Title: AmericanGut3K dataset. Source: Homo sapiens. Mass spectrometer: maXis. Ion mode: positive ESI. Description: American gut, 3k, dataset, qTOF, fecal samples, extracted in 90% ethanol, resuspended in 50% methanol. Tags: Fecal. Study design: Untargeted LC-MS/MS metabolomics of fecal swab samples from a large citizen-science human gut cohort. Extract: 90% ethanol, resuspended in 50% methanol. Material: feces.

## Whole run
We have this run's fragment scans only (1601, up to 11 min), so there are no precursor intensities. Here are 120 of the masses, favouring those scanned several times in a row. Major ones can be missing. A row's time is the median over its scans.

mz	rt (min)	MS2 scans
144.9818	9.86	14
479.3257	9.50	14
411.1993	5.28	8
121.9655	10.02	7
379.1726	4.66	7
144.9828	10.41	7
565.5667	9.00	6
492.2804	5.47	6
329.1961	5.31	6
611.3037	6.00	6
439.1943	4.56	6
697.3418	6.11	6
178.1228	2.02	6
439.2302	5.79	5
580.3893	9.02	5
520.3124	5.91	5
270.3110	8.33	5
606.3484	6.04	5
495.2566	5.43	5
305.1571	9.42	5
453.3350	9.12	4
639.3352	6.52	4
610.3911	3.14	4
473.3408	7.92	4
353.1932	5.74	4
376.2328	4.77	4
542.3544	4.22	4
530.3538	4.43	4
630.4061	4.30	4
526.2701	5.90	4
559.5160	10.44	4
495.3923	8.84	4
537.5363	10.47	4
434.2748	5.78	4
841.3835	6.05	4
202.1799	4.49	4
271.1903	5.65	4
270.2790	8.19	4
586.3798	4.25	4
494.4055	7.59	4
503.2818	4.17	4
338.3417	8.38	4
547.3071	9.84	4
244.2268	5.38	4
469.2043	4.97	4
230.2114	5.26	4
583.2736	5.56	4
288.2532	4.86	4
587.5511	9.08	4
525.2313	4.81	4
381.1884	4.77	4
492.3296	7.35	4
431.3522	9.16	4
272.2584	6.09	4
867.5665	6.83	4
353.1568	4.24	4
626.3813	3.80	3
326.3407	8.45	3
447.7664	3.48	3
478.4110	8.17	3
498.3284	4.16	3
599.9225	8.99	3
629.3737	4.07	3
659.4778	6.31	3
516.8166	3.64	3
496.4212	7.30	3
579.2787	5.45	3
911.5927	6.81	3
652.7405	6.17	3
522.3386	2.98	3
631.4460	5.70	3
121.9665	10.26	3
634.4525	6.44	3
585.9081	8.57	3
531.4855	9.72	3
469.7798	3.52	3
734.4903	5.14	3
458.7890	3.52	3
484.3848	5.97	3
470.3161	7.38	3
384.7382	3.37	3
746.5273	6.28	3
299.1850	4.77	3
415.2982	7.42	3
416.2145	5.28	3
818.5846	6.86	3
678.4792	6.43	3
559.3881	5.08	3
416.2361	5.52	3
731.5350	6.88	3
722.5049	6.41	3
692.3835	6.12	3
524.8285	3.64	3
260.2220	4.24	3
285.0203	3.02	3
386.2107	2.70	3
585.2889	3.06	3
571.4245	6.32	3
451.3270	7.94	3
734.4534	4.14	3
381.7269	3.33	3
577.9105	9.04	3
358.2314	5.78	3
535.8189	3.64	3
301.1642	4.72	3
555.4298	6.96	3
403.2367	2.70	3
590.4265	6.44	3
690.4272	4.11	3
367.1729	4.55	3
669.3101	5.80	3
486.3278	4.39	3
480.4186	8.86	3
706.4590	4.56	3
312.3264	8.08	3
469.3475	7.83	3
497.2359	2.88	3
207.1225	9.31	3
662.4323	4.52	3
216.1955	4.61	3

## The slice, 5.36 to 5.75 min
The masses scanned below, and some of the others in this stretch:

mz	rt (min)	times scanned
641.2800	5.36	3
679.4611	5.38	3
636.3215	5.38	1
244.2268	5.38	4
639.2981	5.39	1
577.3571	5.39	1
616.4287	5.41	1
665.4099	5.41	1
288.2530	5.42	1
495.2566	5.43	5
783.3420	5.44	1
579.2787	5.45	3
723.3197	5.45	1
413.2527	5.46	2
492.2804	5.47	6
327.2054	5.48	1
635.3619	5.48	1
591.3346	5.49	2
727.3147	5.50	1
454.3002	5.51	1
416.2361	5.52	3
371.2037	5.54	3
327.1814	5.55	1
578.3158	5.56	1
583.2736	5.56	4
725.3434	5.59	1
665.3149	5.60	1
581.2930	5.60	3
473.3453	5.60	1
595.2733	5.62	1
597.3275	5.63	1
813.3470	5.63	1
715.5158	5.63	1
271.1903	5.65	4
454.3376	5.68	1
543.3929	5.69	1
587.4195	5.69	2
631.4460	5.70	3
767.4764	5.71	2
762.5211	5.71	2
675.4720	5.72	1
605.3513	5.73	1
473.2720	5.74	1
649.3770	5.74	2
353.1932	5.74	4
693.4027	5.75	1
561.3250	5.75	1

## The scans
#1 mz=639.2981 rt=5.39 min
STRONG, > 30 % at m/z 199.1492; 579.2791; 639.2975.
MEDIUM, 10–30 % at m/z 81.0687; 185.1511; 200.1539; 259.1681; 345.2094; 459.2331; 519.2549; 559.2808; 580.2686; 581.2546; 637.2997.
Ion formula probably C30H48NaO13+. This scan alone may not settle the call.

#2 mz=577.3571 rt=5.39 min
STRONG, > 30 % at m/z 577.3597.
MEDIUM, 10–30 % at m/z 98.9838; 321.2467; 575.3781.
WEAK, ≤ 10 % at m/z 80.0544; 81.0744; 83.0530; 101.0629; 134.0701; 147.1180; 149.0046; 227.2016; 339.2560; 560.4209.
No confident formula. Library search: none.

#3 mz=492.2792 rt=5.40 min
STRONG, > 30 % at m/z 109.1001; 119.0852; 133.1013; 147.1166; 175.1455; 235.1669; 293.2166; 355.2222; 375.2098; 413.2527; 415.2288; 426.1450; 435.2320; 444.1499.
The ion is C23H42NO10+. This scan alone may not settle the call.

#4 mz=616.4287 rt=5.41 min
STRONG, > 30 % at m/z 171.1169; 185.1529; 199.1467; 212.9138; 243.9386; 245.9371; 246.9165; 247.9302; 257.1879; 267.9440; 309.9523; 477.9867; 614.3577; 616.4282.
Ion formula probably C29H62NO12+. This scan alone may not settle the call. Some main peaks are unassigned, so the spectrum may be mixed.

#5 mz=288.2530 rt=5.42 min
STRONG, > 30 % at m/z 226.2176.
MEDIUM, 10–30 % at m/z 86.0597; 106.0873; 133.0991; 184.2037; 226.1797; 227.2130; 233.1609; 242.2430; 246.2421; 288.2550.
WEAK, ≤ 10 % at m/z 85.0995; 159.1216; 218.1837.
Ion formula probably C16H34NO3+. This scan alone may not settle the call.

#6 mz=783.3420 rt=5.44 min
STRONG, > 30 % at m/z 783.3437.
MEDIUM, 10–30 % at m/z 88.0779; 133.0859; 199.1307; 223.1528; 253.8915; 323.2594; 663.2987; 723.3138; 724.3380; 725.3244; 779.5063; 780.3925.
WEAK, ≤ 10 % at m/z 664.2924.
Ion formula probably C36H56NaO17+. This scan alone may not settle the call.

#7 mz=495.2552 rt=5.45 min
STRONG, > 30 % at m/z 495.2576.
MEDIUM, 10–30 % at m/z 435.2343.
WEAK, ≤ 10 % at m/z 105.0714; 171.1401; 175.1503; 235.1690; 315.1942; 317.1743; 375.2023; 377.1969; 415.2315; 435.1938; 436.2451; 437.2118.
Ion formula probably C24H40NaO9+. This scan alone may not settle the call.
Fragment ions: 235.1690 C15H23O2+; 315.1942 C18H28NaO3+; 375.2023 C18H31O8+; 377.1969 C21H29O6+; 435.2343 C22H36NaO7+ (loss of C2H4O2); 437.2118 C21H34NaO8+ (loss of C3H6O); 495.2576 C24H40NaO9+ (precursor)

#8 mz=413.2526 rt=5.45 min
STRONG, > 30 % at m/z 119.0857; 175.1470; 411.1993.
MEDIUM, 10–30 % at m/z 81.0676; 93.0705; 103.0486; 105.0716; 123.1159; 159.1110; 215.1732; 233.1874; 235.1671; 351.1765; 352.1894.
Ion formula probably C22H37O7+. Some main peaks are unassigned, so the spectrum may be mixed.

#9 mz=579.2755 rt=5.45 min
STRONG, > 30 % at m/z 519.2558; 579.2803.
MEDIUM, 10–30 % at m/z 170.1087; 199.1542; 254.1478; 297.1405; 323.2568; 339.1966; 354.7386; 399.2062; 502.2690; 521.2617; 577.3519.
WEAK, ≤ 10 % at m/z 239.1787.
Ion formula probably C28H44NaO11+. This scan alone may not settle the call.

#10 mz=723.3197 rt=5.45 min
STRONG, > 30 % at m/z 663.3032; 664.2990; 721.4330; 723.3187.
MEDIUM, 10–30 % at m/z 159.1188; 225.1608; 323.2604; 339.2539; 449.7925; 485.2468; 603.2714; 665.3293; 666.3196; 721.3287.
Ion formula probably C34H52NaO15+.

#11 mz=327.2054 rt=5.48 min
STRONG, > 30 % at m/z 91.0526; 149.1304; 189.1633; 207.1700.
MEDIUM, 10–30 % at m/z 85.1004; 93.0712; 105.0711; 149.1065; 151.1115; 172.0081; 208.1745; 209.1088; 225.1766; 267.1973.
By mass alone: 149.1065 C9H13N2+, 85.1004 C6H13+. No confident formula. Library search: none.

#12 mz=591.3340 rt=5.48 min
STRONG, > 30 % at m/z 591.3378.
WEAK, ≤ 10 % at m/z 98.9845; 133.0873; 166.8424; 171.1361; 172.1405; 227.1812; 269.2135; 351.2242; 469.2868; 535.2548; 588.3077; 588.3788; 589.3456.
No confident formula. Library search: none.

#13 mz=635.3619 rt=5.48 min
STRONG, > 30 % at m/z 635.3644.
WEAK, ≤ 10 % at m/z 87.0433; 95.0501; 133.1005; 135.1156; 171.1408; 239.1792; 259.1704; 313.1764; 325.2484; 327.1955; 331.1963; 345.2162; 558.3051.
By mass alone: 87.0433 C4H7O2+. No confident formula. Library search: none.

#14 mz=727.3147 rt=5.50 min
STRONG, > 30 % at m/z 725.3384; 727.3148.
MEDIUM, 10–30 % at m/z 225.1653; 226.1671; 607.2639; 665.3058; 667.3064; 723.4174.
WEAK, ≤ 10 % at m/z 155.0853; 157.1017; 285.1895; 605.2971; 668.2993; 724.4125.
Ion formula probably C33H52NaO16+. Another ion of the same compound would help confirm this.

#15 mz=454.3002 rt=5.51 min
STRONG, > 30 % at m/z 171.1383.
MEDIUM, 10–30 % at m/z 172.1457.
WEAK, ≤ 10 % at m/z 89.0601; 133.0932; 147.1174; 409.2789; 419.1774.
Likely formula C21H40O9 ([M+NH4]+, ion C21H44NO9+). This scan alone may not settle the call.
Possible structures for C21H40O9 [M+NH4]+ (probability): CCCCCCCC(=O)OCCOCCOCCOCCOCCOCC(=O)OC 21%; CCCCCCCC(=O)OCCOCCOCCOCCOCCOCCC(=O)O 20%; none of these 59%
Fragment ions: 89.0601 C4H9O2+; 147.1174 C11H15+; 171.1383 C10H19O2+; 409.2789 C20H41O8+ (loss of CH3NO)

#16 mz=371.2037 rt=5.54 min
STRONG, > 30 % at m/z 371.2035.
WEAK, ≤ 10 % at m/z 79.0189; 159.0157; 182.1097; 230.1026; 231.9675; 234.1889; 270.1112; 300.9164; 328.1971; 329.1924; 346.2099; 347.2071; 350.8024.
Ion formula probably C17H32NaO7+. Another ion of the same compound would help confirm this.

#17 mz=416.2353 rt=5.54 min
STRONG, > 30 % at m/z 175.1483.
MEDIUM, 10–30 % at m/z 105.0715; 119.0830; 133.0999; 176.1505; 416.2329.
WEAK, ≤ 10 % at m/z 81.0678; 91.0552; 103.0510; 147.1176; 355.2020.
Tentatively Cc1cc(C(C)(C)C)cc(C)c1CN1CCN(c2ccc(S(N)(=O)=O)cc2)CC1 (C23H33N3O2S, [M+H]+).
Possible structures for C23H33N3O2S [M+H]+ (probability): Cc1cc(C(C)(C)C)cc(C)c1CN1CCN(c2ccc(S(N)(=O)=O)cc2)CC1 50%; none of these 50%
Fragment ions: 103.0510 C3H7N2O2+; 147.1176 C11H15+; 175.1483 C13H19+; 416.2329 C23H34N3O2S+ (precursor)

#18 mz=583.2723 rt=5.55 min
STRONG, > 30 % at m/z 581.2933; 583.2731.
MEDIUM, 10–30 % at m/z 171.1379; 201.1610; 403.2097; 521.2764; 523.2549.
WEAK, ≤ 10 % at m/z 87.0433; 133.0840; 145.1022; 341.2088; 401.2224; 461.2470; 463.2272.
Ion formula probably C27H44NaO12+. This scan alone may not settle the call.

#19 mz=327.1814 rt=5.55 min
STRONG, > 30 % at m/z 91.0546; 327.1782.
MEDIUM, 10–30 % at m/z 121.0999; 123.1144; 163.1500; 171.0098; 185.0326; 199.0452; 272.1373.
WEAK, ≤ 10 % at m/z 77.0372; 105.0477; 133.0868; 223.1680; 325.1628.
By mass alone: 91.0546 C7H7+. Commonly read as 91.0546 (benzyl or tropylium), though other structures fit. No confident formula. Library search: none.

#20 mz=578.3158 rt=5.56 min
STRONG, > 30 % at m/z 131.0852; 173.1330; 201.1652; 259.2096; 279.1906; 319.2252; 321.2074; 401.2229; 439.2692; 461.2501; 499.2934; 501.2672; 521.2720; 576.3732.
Ion formula probably C27H48NO12+. This scan alone may not settle the call.

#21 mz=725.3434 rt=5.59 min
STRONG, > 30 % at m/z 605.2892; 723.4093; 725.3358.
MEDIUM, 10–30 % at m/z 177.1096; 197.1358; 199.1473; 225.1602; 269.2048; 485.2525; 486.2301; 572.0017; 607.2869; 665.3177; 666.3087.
No confident formula. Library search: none.

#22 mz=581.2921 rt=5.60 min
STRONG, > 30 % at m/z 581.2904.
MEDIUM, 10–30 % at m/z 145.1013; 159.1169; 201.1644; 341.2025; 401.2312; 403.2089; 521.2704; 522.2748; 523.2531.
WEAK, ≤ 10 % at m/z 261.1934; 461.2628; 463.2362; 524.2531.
Ion formula probably C30H45O11+. This scan alone may not settle the call.

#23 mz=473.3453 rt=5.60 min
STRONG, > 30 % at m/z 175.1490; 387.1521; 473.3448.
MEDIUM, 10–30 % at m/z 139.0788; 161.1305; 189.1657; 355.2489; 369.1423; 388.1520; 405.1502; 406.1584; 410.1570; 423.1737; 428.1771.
No confident formula. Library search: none.

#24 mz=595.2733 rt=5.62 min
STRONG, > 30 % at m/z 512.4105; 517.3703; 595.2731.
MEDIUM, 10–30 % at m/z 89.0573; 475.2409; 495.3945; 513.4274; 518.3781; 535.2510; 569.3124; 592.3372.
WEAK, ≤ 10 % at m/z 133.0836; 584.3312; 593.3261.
Ion formula probably C28H44NaO12+. This scan alone may not settle the call. Some main peaks are unassigned, so the spectrum may be mixed.

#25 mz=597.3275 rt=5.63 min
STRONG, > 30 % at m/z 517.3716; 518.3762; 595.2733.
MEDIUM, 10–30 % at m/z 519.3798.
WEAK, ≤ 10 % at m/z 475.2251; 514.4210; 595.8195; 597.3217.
[M+Na]+ of C26H54O11S; a weak lead is CCCCCCCCCCCCOCCOCCOCCOCCOCCOCCOCCOS(=O)(=O)O or something close to it.
Fragment ions: 517.3716 C26H54NaO8+ (loss of SO3); 597.3217 C26H54NaO11S+ (precursor)

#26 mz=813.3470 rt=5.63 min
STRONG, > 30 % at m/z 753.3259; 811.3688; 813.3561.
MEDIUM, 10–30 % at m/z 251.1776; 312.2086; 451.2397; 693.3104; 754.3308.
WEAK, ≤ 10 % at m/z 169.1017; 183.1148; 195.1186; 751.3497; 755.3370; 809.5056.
Neutral losses: C2H4O2 to 753.3259. By mass alone: 169.1017 C13H13+. No confident formula. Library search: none.

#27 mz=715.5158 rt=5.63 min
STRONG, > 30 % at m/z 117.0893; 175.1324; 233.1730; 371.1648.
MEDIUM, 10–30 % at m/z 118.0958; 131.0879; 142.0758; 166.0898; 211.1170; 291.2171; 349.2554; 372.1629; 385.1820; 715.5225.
The ion is C36H75O13+. This scan alone may not settle the call.

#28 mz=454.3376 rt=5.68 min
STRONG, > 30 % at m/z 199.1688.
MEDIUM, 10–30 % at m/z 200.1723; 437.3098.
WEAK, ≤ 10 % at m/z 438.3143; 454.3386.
[M+NH4]+ of C22H44O8, probably CCCCCCCCCC(=O)OCCOCCOCCOCCOCCOCCO.
Possible structures for C22H44O8 [M+NH4]+ (probability): CCCCCCCCCC(=O)OCCOCCOCCOCCOCCOCCO 77%; none of these 23%
Fragment ions: 199.1688 C12H23O2+ (piece *CCOC(=O)CCCCCCCCC); 437.3098 C22H45O8+ (loss of NH3); 454.3386 C22H48NO8+ (precursor)

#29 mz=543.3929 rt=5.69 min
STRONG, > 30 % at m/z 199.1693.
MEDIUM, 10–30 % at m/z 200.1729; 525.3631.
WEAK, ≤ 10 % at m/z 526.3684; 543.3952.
Ion formula probably C26H56NO10+. The selected precursor is its M+1 isotope peak.

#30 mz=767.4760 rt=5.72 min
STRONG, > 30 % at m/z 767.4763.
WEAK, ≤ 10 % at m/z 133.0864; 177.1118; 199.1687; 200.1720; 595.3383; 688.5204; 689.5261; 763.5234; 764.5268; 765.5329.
Ion formula probably C36H72NaO15+.

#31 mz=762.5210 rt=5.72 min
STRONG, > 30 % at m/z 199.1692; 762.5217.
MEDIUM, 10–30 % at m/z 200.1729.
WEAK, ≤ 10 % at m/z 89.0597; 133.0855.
[M+NH4]+ of C36H72O15, probably CCCCCCCCCC(=O)OCCOCCOCCOCCOCCOCCOCCOCCOCCOCCOCCOCCOCCO.
Possible structures for C36H72O15 [M+NH4]+ (probability): CCCCCCCCCC(=O)OCCOCCOCCOCCOCCOCCOCCOCCOCCOCCOCCOCCOCCO 73%; none of these 27%
Fragment ions: 89.0597 C4H9O2+ (piece *CCOCCO); 199.1692 C12H23O2+ (piece *CCOC(=O)CCCCCCCCC); 762.5217 C36H76NO15+ (precursor)

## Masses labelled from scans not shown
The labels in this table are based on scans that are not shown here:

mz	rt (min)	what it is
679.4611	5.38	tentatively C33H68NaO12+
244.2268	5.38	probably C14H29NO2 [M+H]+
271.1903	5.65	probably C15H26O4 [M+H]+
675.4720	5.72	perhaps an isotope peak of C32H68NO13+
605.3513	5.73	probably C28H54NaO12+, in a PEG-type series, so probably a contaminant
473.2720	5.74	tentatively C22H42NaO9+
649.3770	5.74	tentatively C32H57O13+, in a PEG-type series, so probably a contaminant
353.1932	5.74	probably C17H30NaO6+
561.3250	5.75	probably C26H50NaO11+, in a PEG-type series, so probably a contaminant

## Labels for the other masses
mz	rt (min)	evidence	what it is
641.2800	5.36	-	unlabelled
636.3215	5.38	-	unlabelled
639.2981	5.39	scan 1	tentatively C30H48NaO13+
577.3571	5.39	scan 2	unlabelled
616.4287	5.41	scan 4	tentatively C29H62NO12+ (the spectrum may be mixed)
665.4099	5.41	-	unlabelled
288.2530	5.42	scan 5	tentatively C16H34NO3+
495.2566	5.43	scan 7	tentatively C24H40NaO9+
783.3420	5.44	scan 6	tentatively C36H56NaO17+
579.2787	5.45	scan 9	tentatively C28H44NaO11+
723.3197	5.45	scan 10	tentatively C34H52NaO15+
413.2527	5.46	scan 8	tentatively C22H37O7+ (the spectrum may be mixed)
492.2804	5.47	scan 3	probably C23H42NO10+
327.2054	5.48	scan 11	unlabelled
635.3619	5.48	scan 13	unlabelled
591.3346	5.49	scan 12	unlabelled
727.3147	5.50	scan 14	tentatively C33H52NaO16+
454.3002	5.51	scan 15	probably C21H40O9 [M+NH4]+
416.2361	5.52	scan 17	tentatively Cc1cc(C(C)(C)C)cc(C)c1CN1CCN(c2ccc(S(N)(=O)=O)cc2)CC1, C23H33N3O2S [M+H]+
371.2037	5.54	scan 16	tentatively C17H32NaO7+
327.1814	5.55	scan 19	unlabelled
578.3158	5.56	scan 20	tentatively C27H48NO12+
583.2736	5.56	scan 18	tentatively C27H44NaO12+
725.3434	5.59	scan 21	unlabelled
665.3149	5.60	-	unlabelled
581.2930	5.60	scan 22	tentatively C30H45O11+
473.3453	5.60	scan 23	unlabelled
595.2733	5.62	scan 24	tentatively C28H44NaO12+ (the spectrum may be mixed)
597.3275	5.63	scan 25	tentatively CCCCCCCCCCCCOCCOCCOCCOCCOCCOCCOCCOS(=O)(=O)O or an isomer, C26H54O11S [M+Na]+, usually a lab contaminant
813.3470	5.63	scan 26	unlabelled
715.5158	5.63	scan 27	probably C36H75O13+
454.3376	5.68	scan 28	likely CCCCCCCCCC(=O)OCCOCCOCCOCCOCCOCCO, C22H44O8 [M+NH4]+, usually a lab contaminant
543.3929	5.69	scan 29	perhaps an isotope peak of C26H56NO10+
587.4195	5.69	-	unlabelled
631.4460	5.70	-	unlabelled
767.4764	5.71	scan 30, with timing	probably [M+Na]+ of the molecule that gives 762.5211 (C36H72O15), usually a lab contaminant
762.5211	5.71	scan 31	likely CCCCCCCCCC(=O)OCCOCCOCCOCCOCCOCCOCCOCCOCCOCCOCCOCCOCCO, C36H72O15 [M+NH4]+, usually a lab contaminant
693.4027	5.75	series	likely a PEG-type polymer or detergent, one of a series 44.026 Da apart in neutral mass

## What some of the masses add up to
- At 5.71 min, 2 masses probably come from one molecule, likely CCCCCCCCCC(=O)OCCOCCOCCOCCOCCOCCOCCOCCOCCOCCOCCOCCOCCO (C36H72O15), usually a lab contaminant: 762.5211 [M+NH4]+ and 767.4764 [M+Na]+.